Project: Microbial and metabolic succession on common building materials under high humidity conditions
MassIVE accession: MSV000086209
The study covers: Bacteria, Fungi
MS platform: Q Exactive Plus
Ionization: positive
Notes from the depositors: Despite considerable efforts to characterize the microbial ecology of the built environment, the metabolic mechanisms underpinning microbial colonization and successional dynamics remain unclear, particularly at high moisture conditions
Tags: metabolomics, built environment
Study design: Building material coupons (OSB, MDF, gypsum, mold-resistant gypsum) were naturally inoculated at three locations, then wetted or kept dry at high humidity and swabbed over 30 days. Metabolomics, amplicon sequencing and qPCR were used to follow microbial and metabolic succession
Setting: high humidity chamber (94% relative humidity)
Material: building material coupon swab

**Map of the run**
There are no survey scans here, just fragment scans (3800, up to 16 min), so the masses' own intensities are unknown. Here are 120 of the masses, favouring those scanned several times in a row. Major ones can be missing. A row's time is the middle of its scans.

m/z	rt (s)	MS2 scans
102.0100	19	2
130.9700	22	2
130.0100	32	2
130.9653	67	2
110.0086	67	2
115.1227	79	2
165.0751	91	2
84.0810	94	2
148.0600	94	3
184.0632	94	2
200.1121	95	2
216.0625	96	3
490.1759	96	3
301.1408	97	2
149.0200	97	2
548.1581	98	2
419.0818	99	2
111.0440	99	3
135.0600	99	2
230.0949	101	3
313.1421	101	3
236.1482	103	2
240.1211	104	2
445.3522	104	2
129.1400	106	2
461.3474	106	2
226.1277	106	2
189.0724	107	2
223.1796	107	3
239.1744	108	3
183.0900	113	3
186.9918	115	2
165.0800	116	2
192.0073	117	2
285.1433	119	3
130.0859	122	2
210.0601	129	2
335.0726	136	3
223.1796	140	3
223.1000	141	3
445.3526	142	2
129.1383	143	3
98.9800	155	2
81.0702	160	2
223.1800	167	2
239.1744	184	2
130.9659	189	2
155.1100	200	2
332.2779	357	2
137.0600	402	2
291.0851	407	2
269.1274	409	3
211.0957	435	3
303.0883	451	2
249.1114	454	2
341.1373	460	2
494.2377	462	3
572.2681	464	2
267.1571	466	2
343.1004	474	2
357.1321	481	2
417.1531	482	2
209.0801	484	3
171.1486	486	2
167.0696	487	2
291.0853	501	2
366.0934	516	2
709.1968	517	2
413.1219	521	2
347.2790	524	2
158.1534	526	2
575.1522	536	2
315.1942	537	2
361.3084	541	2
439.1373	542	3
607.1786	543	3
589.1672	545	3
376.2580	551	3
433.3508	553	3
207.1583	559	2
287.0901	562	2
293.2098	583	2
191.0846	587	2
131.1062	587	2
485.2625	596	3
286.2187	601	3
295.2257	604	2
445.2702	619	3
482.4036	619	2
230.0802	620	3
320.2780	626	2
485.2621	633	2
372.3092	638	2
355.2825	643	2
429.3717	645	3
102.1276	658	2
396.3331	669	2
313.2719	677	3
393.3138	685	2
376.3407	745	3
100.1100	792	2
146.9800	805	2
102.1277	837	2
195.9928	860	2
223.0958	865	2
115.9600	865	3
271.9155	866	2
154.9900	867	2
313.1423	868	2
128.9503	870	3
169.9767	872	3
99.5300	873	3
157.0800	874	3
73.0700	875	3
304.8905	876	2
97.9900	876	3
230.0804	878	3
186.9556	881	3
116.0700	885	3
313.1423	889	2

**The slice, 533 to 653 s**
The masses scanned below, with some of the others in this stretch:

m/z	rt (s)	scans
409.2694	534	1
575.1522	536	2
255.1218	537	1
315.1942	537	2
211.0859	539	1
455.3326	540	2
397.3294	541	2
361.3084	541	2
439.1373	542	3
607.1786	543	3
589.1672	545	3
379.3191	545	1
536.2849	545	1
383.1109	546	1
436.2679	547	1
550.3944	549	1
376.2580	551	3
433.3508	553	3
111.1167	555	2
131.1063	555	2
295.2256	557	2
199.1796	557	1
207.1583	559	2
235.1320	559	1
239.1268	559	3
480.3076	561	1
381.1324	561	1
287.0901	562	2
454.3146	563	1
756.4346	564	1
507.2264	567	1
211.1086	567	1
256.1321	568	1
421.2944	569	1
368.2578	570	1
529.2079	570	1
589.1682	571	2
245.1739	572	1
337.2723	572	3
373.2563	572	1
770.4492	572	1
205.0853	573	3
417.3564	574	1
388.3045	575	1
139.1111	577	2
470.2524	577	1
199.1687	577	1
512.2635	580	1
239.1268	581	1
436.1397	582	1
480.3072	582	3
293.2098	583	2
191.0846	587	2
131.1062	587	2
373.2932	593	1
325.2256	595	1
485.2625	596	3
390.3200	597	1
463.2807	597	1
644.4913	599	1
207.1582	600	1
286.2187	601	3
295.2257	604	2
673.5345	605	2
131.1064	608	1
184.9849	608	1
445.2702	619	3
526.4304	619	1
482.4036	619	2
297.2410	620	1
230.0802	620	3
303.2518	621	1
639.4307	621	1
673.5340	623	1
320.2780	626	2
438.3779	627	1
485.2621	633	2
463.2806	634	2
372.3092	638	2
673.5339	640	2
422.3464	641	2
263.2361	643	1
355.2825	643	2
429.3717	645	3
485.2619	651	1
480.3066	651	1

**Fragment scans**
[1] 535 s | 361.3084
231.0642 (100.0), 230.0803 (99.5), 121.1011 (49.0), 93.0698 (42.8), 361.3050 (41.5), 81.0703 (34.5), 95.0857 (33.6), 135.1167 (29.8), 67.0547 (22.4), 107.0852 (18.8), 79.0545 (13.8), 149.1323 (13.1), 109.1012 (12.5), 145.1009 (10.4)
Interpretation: Best ion formula, uncertain: C24H41O2+. Another ion of the same compound would help confirm this. Estimated probability 0.83.
Peak assignments:
  149.1323 C11H17+
  145.1009 C11H13+
  135.1167 C10H15+
  121.1011 C9H13+
  109.1012 C8H13+
  107.0852 C8H11+
  95.0857 C7H11+
  93.0698 C7H9+
  81.0703 C6H9+
  79.0545 C6H7+
  67.0547 C5H7+

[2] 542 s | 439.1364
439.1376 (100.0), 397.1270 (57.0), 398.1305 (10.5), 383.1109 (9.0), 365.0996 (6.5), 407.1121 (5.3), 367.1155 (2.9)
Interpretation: The ion is C24H23O8+. Estimated probability 1.00. Class: Coumarins and derivatives.
Peak assignments:
  439.1376 C24H23O8+ precursor
  407.1121 C23H19O7+ loss of CH4O
  397.1270 C22H21O7+ loss of C2H2O
  383.1109 C21H19O7+ loss of C3H4O
  367.1155 C21H19O6+ loss of C3H4O2
  365.0996 C21H17O6+ loss of C3H6O2

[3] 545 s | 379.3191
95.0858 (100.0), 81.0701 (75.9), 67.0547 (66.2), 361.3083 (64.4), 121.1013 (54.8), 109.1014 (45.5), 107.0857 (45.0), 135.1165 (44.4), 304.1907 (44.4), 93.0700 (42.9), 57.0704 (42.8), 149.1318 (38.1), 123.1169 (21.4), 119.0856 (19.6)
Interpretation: The ion is C24H43O3+. Estimated probability 0.98.
Peak assignments:
  361.3083 C24H41O2+ loss of H2O
  149.1318 C11H17+
  135.1165 C10H15+
  123.1169 C9H15+
  121.1013 C9H13+
  119.0856 C9H11+
  109.1014 C8H13+
  107.0857 C8H11+
  95.0858 C7H11+
  93.0700 C7H9+
  81.0701 C6H9+
  67.0547 C5H7+
  57.0704 C4H9+

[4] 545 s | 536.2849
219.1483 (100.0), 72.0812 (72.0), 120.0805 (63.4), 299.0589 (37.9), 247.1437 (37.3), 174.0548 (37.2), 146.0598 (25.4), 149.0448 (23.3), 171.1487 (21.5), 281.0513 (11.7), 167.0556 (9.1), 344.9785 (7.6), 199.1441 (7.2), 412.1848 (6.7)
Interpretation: Fragments with one fitting formula: 120.0805 C8H10N+, 72.0812 C4H10N+.

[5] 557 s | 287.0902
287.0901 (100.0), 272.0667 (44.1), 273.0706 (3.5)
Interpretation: Ion C16H15O5+, likely [M+H]+ of C16H14O5; structure open. Estimated probability 0.99.
Peak assignments:
  287.0901 C16H15O5+ precursor
  272.0667 C15H12O5+•

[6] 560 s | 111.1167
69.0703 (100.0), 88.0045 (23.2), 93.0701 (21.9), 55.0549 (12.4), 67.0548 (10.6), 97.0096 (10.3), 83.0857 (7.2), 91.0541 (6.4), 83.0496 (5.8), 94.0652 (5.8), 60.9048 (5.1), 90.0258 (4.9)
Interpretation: The ion is C8H15+. Estimated probability 1.00.
Peak assignments:
  83.0857 C6H11+ loss of C2H4
  69.0703 C5H9+ loss of C3H6
  67.0548 C5H7+ loss of C3H8
  55.0549 C4H7+ loss of C4H8

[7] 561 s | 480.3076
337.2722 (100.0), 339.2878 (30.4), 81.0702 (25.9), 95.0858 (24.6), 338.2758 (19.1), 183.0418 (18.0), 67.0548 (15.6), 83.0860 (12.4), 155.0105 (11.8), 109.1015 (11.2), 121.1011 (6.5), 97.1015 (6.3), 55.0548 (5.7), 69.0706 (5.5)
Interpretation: Fragments are those of a lysophosphatidylethanolamine. Mass fits LPE 18:1, C23H46NO7P, as [M+H]+. Double-bond position and branching are not determined.
Peak assignments:
  339.2878 C21H39O3+ loss of C2H8NO4P
  337.2722 C21H37O3+
  183.0418 C5H12O5P+
  155.0105 C3H8O5P+
  121.1011 C9H13+
  109.1015 C8H13+
  97.1015 C7H13+
  95.0858 C7H11+
  83.0860 C6H11+
  81.0702 C6H9+
  69.0706 C5H9+
  67.0548 C5H7+
  55.0548 C4H7+

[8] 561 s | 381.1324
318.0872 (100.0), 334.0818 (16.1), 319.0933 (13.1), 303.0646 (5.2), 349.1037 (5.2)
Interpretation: Best ion formula, uncertain: C22H21O6+. Estimated probability 0.58.
Peak assignments:
  334.0818 C20H14O5+•
  318.0872 C20H14O4+•
  303.0646 C19H11O4+

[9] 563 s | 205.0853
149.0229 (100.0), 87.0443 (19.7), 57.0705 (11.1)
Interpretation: The ion is C12H13O3+. Estimated probability 1.00.
Peak assignments:
  149.0229 C8H5O3+ loss of C4H8
  87.0443 C4H7O2+ loss of C8H6O
  57.0705 C4H9+ loss of C8H4O3

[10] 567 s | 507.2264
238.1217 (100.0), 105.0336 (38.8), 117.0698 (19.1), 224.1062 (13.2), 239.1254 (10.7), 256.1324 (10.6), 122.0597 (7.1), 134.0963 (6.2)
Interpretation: Level 2: Asperphenamate | C32H30N2O4 | [M+H]+ | O=C(NC(COC(=O)C(Cc1ccccc1)NC(=O)c1ccccc1)Cc1ccccc1)c1ccccc1.
Peak assignments:
  256.1324 C16H18NO2+
  238.1217 C16H16NO+
  224.1062 C15H14NO+
  134.0963 C9H12N+
  122.0597 C7H8NO+
  117.0698 C9H9+
  105.0336 C7H5O+ benzoyl

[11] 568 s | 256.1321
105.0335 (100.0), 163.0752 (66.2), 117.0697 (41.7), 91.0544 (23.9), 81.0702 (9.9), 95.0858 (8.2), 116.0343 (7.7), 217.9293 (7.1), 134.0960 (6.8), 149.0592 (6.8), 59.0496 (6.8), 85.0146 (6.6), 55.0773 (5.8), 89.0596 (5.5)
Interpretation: The ion is C16H18NO2+. Estimated probability 1.00.
Peak assignments:
  163.0752 C10H11O2+ loss of C6H7N
  149.0592 C9H9O2+ loss of C7H9N
  134.0960 C9H12N+ loss of C7H6O2
  117.0697 C9H9+ loss of C7H9NO2
  105.0335 C7H5O+ loss of C9H13NO
  95.0858 C7H11+ loss of C9H7NO2
  91.0544 C7H7+ loss of C9H11NO2
  81.0702 C6H9+ loss of C10H9NO2
  59.0496 C3H7O+ loss of C13H11NO

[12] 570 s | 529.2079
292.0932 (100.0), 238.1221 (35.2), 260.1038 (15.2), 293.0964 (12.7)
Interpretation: Appears at about the same time as scan 10, and together they fit one molecule, C32H30N2O4, as [M+H]+ there and [M+Na]+ here. Asperphenamate, O=C(NC(COC(=O)C(Cc1ccccc1)NC(=O)c1ccccc1)Cc1ccccc1)c1ccccc1; C32H30N2O4, [M+Na]+. No standard was run. Estimated probability 0.95. Class: Carboxylic acids and derivatives.
Structure candidates for C32H30N2O4 [M+Na]+, most likely first:
  Asperphenamate, O=C(NC(COC(=O)C(Cc1ccccc1)NC(=O)c1ccccc1)Cc1ccccc1)c1ccccc1 (0.95)
  something else (0.05)
Peak assignments:
  292.0932 C16H15NNaO3+
  260.1038 C16H15NNaO+
  238.1221 C16H16NO+

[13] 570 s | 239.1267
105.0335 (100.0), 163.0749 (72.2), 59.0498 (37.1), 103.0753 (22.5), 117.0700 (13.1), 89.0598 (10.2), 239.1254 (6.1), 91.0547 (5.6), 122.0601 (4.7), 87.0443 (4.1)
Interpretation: Ion C13H19O4+, likely [M+H]+ of C13H18O4; structure open. Estimated probability 0.98.
Structure candidates for C13H18O4 [M+H]+, most likely first:
  2-[2-(2-methoxyethoxy)ethoxy]-1-phenylethanone, COCCOCCOCC(=O)c1ccccc1 (0.14)
  1-(2-hydroxypropoxy)propan-2-yl benzoate, CC(O)COCC(C)OC(=O)c1ccccc1 (0.09)
  something else (0.77)
Peak assignments:
  239.1254 C13H19O4+ precursor
  163.0749 C10H11O2+ loss of C3H8O2
  117.0700 C9H9+ loss of C4H10O4
  105.0335 C7H5O+ loss of C6H14O3
  103.0753 C5H11O2+ loss of C8H8O2
  91.0547 C7H7+ loss of C6H12O4
  89.0598 C4H9O2+ loss of C9H10O2
  87.0443 C4H7O2+ loss of C9H12O2
  59.0498 C3H7O+ loss of C10H12O3

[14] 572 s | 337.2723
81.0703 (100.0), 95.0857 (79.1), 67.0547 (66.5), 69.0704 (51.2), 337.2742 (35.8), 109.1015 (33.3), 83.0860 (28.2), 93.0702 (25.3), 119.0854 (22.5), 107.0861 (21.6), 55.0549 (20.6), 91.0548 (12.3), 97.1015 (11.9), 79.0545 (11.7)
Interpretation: The ion is C21H37O3+. Estimated probability 1.00.
Peak assignments:
  337.2742 C21H37O3+ precursor
  119.0854 C9H11+
  109.1015 C8H13+
  107.0861 C8H11+
  97.1015 C7H13+
  95.0857 C7H11+
  93.0702 C7H9+
  91.0548 C7H7+
  83.0860 C6H11+
  81.0703 C6H9+
  79.0545 C6H7+
  69.0704 C5H9+
  67.0547 C5H7+
  55.0549 C4H7+

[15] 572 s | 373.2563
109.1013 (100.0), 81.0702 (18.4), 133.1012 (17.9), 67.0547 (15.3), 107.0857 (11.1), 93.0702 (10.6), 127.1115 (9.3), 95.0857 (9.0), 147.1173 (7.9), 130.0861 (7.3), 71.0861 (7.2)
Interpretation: The ion is C20H37O6+. Estimated probability 1.00.
Structure candidates, most likely first:
  verbalactone, CCCCCC1CC(O)CC(=O)OC(CCCCC)CC(O)CC(=O)O1 as [M+H]+ (0.09)
  4-Hydroxy-10-methyl-2-oxecanone, CC1CCCCCC(O)CC(=O)O1 as [2M+H]+ (0.04)
  4-hydroxy-6-(3-methylbutyl)oxan-2-one, CC(C)CCC1CC(O)CC(=O)O1 as [2M+H]+ (0.04)
  4-hydroxy-6-pentyloxan-2-one, CCCCCC1CC(O)CC(=O)O1 as [2M+H]+ (0.03)
  something else (0.80)
Peak assignments:
  147.1173 C11H15+
  133.1012 C10H13+
  127.1115 C8H15O+
  109.1013 C8H13+
  107.0857 C8H11+
  95.0857 C7H11+
  93.0702 C7H9+
  81.0702 C6H9+
  71.0861 C5H11+
  67.0547 C5H7+

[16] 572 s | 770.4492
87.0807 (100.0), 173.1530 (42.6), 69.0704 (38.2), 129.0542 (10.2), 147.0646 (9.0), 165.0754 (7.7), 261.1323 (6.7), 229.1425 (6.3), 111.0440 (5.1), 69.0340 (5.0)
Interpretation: Hormonemate, C36H64O16, [M+NH4]+, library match (level 2). SMILES CCC(C)C(O)C(=O)OC(C(=O)OC(C(=O)OC(C(=O)OC(C(=O)OCC(O)C(O)C(O)C(O)CO)C(C)CC)C(C)CC)C(C)CC)C(C)CC. Compound class: Organic acids and derivatives > Peptidomimetics.
Peak assignments:
  261.1323 C12H21O6+
  229.1425 C12H21O4+
  173.1530 C10H21O2+
  165.0754 C6H13O5+
  147.0646 C6H11O4+
  129.0542 C6H9O3+
  111.0440 C6H7O2+
  87.0807 C5H11O+
  69.0704 C5H9+
  69.0340 C4H5O+

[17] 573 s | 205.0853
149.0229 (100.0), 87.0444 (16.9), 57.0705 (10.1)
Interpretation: The ion is C12H13O3+. Estimated probability 1.00.
Peak assignments:
  149.0229 C8H5O3+ loss of C4H8
  87.0444 C4H7O2+ loss of C8H6O
  57.0705 C4H9+ loss of C8H4O3

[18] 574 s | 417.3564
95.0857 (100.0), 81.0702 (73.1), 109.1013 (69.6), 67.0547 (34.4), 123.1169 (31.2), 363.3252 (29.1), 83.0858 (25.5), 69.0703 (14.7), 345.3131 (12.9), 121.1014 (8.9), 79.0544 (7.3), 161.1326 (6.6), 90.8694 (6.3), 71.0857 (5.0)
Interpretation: Ion C24H49O5+, likely [M+H]+ of C24H48O5; structure open. Estimated probability 0.81.
Peak assignments:
  363.3252 C24H43O2+ loss of 3 H2O
  345.3131 C24H41O+
  161.1326 C12H17+
  123.1169 C9H15+
  121.1014 C9H13+
  109.1013 C8H13+
  95.0857 C7H11+
  83.0858 C6H11+
  81.0702 C6H9+
  79.0544 C6H7+
  71.0857 C5H11+
  69.0703 C5H9+
  67.0547 C5H7+

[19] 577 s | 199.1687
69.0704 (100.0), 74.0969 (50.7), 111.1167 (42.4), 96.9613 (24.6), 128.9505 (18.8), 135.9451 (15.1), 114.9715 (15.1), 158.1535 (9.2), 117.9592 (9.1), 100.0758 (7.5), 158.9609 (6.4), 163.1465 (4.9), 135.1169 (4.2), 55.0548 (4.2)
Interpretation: Ion C12H23O2+, likely [M+H]+ of C12H22O2; structure open. Estimated probability 0.93.
Peak assignments:
  135.1169 C10H15+
  111.1167 C8H15+ loss of C4H8O2
  69.0704 C5H9+ loss of C7H14O2
  55.0548 C4H7+ loss of C8H16O2

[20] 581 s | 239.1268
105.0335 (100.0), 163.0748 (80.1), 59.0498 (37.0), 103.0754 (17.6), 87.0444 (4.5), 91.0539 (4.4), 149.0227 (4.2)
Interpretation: Ion C13H19O4+, likely [M+H]+ of C13H18O4; structure open. Estimated probability 0.99.
Structure candidates for C13H18O4 [M+H]+, most likely first:
  2-[2-(2-methoxyethoxy)ethoxy]-1-phenylethanone, COCCOCCOCC(=O)c1ccccc1 (0.14)
  1-(2-hydroxypropoxy)propan-2-yl benzoate, CC(O)COCC(C)OC(=O)c1ccccc1 (0.09)
  something else (0.77)
Peak assignments:
  163.0748 C10H11O2+ loss of C3H8O2
  105.0335 C7H5O+ loss of C6H14O3
  103.0754 C5H11O2+ loss of C8H8O2
  91.0539 C7H7+ loss of C6H12O4
  87.0444 C4H7O2+ loss of C9H12O2
  59.0498 C3H7O+ loss of C10H12O3

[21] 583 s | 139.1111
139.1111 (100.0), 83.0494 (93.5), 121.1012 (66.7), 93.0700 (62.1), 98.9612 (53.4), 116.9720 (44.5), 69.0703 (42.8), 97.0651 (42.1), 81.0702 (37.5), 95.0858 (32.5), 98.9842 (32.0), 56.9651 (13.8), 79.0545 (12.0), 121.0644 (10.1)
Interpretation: The ion is C9H15O+. Estimated probability 1.00.
Structure candidates for C9H14O [M+H]+, most likely first:
  2,4-Nonadienal, CCCCC=CC=CC=O (0.15)
  Isophorone, CC1=CC(=O)CC(C)(C)C1 (0.10)
  CC(C)C1C=CC(=O)CC1 (0.04)
  something else (0.71)
Peak assignments:
  139.1111 C9H15O+ precursor
  121.1012 C9H13+ loss of H2O
  97.0651 C6H9O+ loss of C3H6
  95.0858 C7H11+ loss of C2H4O
  93.0700 C7H9+ loss of C2H6O
  83.0494 C5H7O+ loss of C4H8
  81.0702 C6H9+ loss of C3H6O
  79.0545 C6H7+ loss of C3H8O
  69.0703 C5H9+ loss of C4H6O

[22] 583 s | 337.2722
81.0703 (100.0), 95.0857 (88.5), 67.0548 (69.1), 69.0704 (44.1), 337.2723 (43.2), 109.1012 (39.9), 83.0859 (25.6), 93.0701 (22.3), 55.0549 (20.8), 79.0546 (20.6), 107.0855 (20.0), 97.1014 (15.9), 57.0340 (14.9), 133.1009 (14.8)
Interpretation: The ion is C21H37O3+. Estimated probability 1.00.
Peak assignments:
  337.2723 C21H37O3+ precursor
  133.1009 C10H13+
  109.1012 C8H13+
  107.0855 C8H11+
  97.1014 C7H13+
  95.0857 C7H11+
  93.0701 C7H9+
  83.0859 C6H11+
  81.0703 C6H9+
  79.0546 C6H7+
  69.0704 C5H9+
  67.0548 C5H7+
  57.0340 C3H5O+
  55.0549 C4H7+

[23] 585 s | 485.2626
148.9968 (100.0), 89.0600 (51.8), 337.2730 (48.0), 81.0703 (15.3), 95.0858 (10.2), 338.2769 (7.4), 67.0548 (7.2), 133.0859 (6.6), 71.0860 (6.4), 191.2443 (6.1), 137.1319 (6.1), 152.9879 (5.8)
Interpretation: Ion C23H43NaO7P+, likely [M+Na]+ of C23H43O7P; structure open. Estimated probability 0.90. Class: Glycerophospholipids.
Structure candidates for C23H43O7P [M+Na]+, most likely first:
  CCCCCC=CCC=CCCCCCCCC(=O)OCC(O)COP(=O)(O)OCC (0.23)
  CCCCCC=CCC=CCCCCCCCC(=O)OCC(O)COP(=O)(OC)OC (in silico) (0.09)
  something else (0.68)
Peak assignments:
  337.2730 C21H37O3+ loss of C2H6NaO4P
  148.9968 C2H7NaO4P+
  137.1319 C10H17+
  133.0859 C6H13O3+
  95.0858 C7H11+
  89.0600 C4H9O2+
  81.0703 C6H9+
  71.0860 C5H11+
  67.0548 C5H7+

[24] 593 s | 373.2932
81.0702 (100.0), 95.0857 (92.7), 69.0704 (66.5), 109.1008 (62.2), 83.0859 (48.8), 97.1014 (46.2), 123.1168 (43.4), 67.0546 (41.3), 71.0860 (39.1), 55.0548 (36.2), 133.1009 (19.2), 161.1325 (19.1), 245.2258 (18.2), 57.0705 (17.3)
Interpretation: A weak lead: MG 18:1;O, C21H40O5, [M+H]+. Estimated probability 0.55.
Peak assignments:
  245.2258 C18H29+
  161.1325 C12H17+
  133.1009 C10H13+
  123.1168 C9H15+
  109.1008 C8H13+
  97.1014 C7H13+
  95.0857 C7H11+
  83.0859 C6H11+
  81.0702 C6H9+
  71.0860 C5H11+
  69.0704 C5H9+
  67.0546 C5H7+
  57.0705 C4H9+
  55.0548 C4H7+

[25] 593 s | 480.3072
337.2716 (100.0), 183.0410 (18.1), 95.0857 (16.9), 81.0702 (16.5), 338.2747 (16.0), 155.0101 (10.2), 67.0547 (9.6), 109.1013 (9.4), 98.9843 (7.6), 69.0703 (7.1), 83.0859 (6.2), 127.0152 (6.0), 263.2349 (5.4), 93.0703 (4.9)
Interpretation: [M+NH4]+ of C23H43O7P; a weak lead is CCCCCC=CCC=CCCCCCCCC(=O)OCC(O)COP(=O)(O)OCC or something close to it. Estimated probability 0.52. Class: Glycerophospholipids.
Structure candidates for C23H43O7P [M+NH4]+, most likely first:
  CCCCCC=CCC=CCCCCCCCC(=O)OCC(O)COP(=O)(O)OCC (0.37)
  CCCCCC=CCC=CCCCCCCCC(=O)OC(CO)COP(=O)(O)OCC (in silico) (0.04)
  something else (0.59)
Peak assignments:
  337.2716 C21H37O3+
  183.0410 C5H12O5P+
  155.0101 C3H8O5P+
  127.0152 C2H8O4P+
  109.1013 C8H13+
  98.9843 H4O4P+
  95.0857 C7H11+
  93.0703 C7H9+
  83.0859 C6H11+
  81.0702 C6H9+
  69.0703 C5H9+
  67.0547 C5H7+

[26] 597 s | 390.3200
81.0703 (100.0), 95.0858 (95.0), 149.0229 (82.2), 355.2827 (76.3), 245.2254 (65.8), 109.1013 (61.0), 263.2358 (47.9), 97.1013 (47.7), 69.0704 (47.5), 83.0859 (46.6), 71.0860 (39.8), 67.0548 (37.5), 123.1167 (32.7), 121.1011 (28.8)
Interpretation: Appears at about the same time as scan 24, and together they fit one molecule, C21H40O5, as [M+H]+ there and [M+NH4]+ here. That would make the ion C21H44NO5+.
Peak assignments:
  355.2827 C21H39O4+ loss of H2O + NH3
  263.2358 C18H31O+
  245.2254 C18H29+
  123.1167 C9H15+
  121.1011 C9H13+
  109.1013 C8H13+
  97.1013 C7H13+
  95.0858 C7H11+
  83.0859 C6H11+
  81.0703 C6H9+
  71.0860 C5H11+
  69.0704 C5H9+
  67.0548 C5H7+

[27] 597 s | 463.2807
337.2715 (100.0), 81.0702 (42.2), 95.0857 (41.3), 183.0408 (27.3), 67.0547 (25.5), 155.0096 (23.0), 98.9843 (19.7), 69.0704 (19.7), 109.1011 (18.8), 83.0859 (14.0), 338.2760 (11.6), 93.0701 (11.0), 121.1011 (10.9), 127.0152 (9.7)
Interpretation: Ion C23H44O7P+, likely [M+H]+ of C23H43O7P; structure open. Estimated probability 0.90. Class: Glycerophospholipids.
Structure candidates for C23H43O7P [M+H]+, most likely first:
  CCCCCC=CCC=CCCCCCCCC(=O)OCC(O)COP(=O)(O)OCC (0.51)
  CCCCCC=CCC=CCCCCCCCC(=O)OC(CO)COP(=O)(O)OCC (in silico) (0.03)
  something else (0.46)
Peak assignments:
  183.0408 C5H12O5P+
  155.0096 C3H8O5P+
  127.0152 C2H8O4P+
  121.1011 C9H13+
  109.1011 C8H13+
  98.9843 H4O4P+
  95.0857 C7H11+
  93.0701 C7H9+
  83.0859 C6H11+
  81.0702 C6H9+
  69.0704 C5H9+
  67.0547 C5H7+

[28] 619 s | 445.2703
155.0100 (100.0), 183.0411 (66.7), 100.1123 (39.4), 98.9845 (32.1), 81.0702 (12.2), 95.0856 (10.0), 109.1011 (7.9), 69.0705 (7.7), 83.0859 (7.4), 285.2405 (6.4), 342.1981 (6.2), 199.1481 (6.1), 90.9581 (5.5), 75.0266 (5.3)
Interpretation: The ion is C23H42O6P+. Another ion of the same compound would help confirm this. Estimated probability 0.96.
Peak assignments:
  199.1481 C15H19+
  183.0411 C5H12O5P+
  155.0100 C3H8O5P+
  109.1011 C8H13+
  98.9845 H4O4P+
  95.0856 C7H11+
  90.9581 CO3P+
  83.0859 C6H11+
  81.0702 C6H9+
  69.0705 C5H9+

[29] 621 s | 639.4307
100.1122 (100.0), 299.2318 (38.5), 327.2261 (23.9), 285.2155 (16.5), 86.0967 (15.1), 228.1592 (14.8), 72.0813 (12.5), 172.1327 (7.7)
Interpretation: The ion is C33H59N4O8+. Estimated probability 1.00. Class: Peptidomimetics.
Peak assignments:
  327.2261 C17H31N2O4+
  299.2318 C16H31N2O3+
  285.2155 C15H29N2O3+
  228.1592 C12H22NO3+
  172.1327 C9H18NO2+
  100.1122 C6H14N+
  86.0967 C5H12N+
  72.0813 C4H10N+

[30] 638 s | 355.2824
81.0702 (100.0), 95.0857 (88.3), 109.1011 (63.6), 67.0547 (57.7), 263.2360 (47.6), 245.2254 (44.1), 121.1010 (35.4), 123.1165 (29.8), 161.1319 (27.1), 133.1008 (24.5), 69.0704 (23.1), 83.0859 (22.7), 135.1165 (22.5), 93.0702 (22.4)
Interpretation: The ion is C21H39O4+. Estimated probability 1.00.
Peak assignments:
  263.2360 C18H31O+ loss of C3H8O3
  245.2254 C18H29+
  161.1319 C12H17+
  135.1165 C10H15+
  133.1008 C10H13+
  123.1165 C9H15+
  121.1010 C9H13+
  109.1011 C8H13+
  95.0857 C7H11+
  93.0702 C7H9+
  83.0859 C6H11+
  81.0702 C6H9+
  69.0704 C5H9+
  67.0547 C5H7+

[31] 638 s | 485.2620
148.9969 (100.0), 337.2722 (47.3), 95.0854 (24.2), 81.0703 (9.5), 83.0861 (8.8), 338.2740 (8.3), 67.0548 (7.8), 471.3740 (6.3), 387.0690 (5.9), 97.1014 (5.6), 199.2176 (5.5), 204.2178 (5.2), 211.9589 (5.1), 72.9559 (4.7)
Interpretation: [M+Na]+ of C23H43O7P; a weak lead is CCCCCC=CCC=CCCCCCCCC(=O)OCC(O)COP(=O)(O)OCC or something close to it. Estimated probability 0.52. Class: Glycerophospholipids.
Structure candidates for C23H43O7P [M+Na]+, most likely first:
  CCCCCC=CCC=CCCCCCCCC(=O)OCC(O)COP(=O)(O)OCC (0.20)
  CCCCCC=CCC=CCCCCCCCC(=O)OCC(O)COP(=O)(OC)OC (in silico) (0.08)
  something else (0.72)
Peak assignments:
  148.9969 C2H7NaO4P+
  97.1014 C7H13+
  95.0854 C7H11+
  83.0861 C6H11+
  81.0703 C6H9+
  67.0548 C5H7+

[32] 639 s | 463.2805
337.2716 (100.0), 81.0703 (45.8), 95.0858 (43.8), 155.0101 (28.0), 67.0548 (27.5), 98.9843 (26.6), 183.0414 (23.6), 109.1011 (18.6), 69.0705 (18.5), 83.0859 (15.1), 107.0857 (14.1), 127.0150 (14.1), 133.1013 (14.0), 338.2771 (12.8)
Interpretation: Ion C23H44O7P+, likely [M+H]+ of C23H43O7P; structure open. Estimated probability 0.90. Class: Glycerophospholipids.
Structure candidates for C23H43O7P [M+H]+, most likely first:
  CCCCCC=CCC=CCCCCCCCC(=O)OCC(O)COP(=O)(O)OCC (0.51)
  CCCCCC=CCC=CCCCCCCCC(=O)OC(CO)COP(=O)(O)OCC (in silico) (0.03)
  something else (0.46)
Peak assignments:
  337.2716 C21H37O3+ loss of C2H7O4P
  183.0414 C5H12O5P+
  155.0101 C3H8O5P+
  133.1013 C10H13+
  127.0150 C2H8O4P+
  109.1011 C8H13+
  107.0857 C8H11+
  98.9843 H4O4P+
  95.0858 C7H11+
  83.0859 C6H11+
  81.0703 C6H9+
  69.0705 C5H9+
  67.0548 C5H7+

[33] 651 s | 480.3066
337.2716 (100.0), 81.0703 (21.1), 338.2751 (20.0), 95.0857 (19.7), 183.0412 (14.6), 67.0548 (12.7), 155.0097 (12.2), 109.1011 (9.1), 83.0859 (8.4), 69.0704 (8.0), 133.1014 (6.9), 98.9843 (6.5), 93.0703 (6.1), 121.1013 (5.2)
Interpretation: [M+NH4]+ of C23H43O7P; a weak lead is CCCCCC=CCC=CCCCCCCCC(=O)OCC(O)COP(=O)(O)OCC or something close to it. Estimated probability 0.52. Class: Glycerophospholipids.
Structure candidates for C23H43O7P [M+NH4]+, most likely first:
  CCCCCC=CCC=CCCCCCCCC(=O)OCC(O)COP(=O)(O)OCC (0.37)
  CCCCCC=CCC=CCCCCCCCC(=O)OC(CO)COP(=O)(O)OCC (in silico) (0.04)
  something else (0.59)
Peak assignments:
  337.2716 C21H37O3+
  183.0412 C5H12O5P+
  155.0097 C3H8O5P+
  133.1014 C10H13+
  121.1013 C9H13+
  109.1011 C8H13+
  98.9843 H4O4P+
  95.0857 C7H11+
  93.0703 C7H9+
  83.0859 C6H11+
  81.0703 C6H9+
  69.0704 C5H9+
  67.0548 C5H7+

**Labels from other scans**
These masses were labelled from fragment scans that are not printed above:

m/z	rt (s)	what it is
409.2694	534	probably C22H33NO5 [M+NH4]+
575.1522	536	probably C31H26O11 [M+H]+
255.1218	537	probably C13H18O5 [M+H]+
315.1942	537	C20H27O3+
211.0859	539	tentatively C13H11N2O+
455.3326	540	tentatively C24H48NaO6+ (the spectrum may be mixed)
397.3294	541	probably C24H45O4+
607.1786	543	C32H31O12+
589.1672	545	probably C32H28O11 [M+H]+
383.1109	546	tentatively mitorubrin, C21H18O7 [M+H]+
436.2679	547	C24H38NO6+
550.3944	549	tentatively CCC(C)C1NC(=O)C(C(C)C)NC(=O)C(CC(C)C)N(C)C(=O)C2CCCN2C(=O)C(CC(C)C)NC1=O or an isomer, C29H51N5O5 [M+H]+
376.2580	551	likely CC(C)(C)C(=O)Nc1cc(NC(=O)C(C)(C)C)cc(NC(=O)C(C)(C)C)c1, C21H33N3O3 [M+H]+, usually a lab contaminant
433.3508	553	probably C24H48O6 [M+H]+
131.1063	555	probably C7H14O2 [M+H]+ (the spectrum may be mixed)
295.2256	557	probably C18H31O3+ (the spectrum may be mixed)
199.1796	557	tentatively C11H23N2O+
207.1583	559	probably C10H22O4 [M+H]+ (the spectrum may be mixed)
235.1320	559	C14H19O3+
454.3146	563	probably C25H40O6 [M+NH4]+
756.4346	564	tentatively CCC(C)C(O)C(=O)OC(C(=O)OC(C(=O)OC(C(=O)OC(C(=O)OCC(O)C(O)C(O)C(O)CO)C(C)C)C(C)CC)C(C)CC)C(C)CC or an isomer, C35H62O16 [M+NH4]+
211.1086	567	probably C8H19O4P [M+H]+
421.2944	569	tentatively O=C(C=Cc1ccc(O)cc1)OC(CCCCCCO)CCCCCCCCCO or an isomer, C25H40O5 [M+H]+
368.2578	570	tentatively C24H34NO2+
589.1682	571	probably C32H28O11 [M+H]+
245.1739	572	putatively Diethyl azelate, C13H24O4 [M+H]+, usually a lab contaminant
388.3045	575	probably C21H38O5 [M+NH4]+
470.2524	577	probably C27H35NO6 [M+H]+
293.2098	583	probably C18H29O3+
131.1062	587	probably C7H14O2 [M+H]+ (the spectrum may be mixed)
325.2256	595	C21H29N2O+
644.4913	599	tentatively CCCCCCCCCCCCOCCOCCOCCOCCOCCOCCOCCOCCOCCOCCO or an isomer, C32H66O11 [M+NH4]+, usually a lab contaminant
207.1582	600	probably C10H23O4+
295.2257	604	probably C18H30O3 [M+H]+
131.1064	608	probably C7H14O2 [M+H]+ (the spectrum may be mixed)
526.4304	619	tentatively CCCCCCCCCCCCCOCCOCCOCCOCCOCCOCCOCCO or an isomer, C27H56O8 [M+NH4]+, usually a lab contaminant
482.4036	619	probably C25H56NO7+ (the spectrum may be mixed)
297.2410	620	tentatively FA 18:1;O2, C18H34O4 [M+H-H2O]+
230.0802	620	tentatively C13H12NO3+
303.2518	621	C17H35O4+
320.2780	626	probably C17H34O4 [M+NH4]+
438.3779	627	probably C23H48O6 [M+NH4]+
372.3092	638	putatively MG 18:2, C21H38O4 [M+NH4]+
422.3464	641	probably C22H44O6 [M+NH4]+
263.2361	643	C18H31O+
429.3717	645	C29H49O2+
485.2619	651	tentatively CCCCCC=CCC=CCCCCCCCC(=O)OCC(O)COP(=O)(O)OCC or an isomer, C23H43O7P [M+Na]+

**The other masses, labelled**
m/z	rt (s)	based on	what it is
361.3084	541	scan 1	tentatively C24H41O2+
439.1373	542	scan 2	C24H23O8+
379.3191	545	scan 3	C24H43O3+
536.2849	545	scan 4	unknown
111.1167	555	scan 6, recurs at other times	C8H15+ (perhaps background, or a peak's tail)
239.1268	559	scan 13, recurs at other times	probably C13H18O4 [M+H]+ (perhaps background, or a peak's tail)
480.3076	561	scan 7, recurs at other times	LPE 18:1, C23H46NO7P [M+H]+ (perhaps background, or a peak's tail)
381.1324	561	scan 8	tentatively C22H21O6+
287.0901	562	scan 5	probably C16H14O5 [M+H]+
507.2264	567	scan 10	putatively Asperphenamate, C32H30N2O4 [M+H]+
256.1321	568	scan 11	C16H18NO2+
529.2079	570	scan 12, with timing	probably [M+Na]+ of the molecule that gives 507.2264 (putatively Asperphenamate)
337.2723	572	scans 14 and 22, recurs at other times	C21H37O3+ (perhaps background, or a peak's tail)
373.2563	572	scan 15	C20H37O6+
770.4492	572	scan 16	putatively Hormonemate, C36H64O16 [M+NH4]+
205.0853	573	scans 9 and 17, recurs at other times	C12H13O3+ (perhaps background, or a peak's tail)
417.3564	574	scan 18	probably C24H48O5 [M+H]+
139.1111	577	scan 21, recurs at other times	C9H15O+ (perhaps background, or a peak's tail)
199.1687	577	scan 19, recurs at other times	probably C12H22O2 [M+H]+ (perhaps background, or a peak's tail)
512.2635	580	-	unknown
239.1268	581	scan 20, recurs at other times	probably C13H18O4 [M+H]+ (perhaps background, or a peak's tail)
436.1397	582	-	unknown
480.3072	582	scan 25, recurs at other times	tentatively CCCCCC=CCC=CCCCCCCCC(=O)OCC(O)COP(=O)(O)OCC or an isomer, C23H43O7P [M+NH4]+ (perhaps background, or a peak's tail)
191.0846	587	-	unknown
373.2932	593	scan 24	tentatively MG 18:1;O, C21H40O5 [M+H]+
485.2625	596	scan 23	probably C23H43O7P [M+Na]+
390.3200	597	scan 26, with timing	probably [M+NH4]+ of the molecule that gives 373.2932 (tentatively MG 18:1;O)
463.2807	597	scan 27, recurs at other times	probably C23H43O7P [M+H]+ (perhaps background, or a peak's tail)
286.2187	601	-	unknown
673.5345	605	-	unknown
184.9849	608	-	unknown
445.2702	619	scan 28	probably C23H42O6P+
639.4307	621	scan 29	C33H59N4O8+
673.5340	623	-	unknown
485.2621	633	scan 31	tentatively CCCCCC=CCC=CCCCCCCCC(=O)OCC(O)COP(=O)(O)OCC or an isomer, C23H43O7P [M+Na]+
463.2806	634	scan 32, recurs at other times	probably C23H43O7P [M+H]+ (perhaps background, or a peak's tail)
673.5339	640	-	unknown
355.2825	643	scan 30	C21H39O4+
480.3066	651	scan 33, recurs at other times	tentatively CCCCCC=CCC=CCCCCCCCC(=O)OCC(O)COP(=O)(O)OCC or an isomer, C23H43O7P [M+NH4]+ (perhaps background, or a peak's tail)

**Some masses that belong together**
- At 567 s, 2 masses probably come from one molecule, putatively Asperphenamate (C32H30N2O4): 507.2264 [M+H]+ and 529.2079 [M+Na]+.
- At 593 s, 2 masses probably come from one molecule, tentatively MG 18:1;O (C21H40O5): 373.2932 [M+H]+ and 390.3200 [M+NH4]+.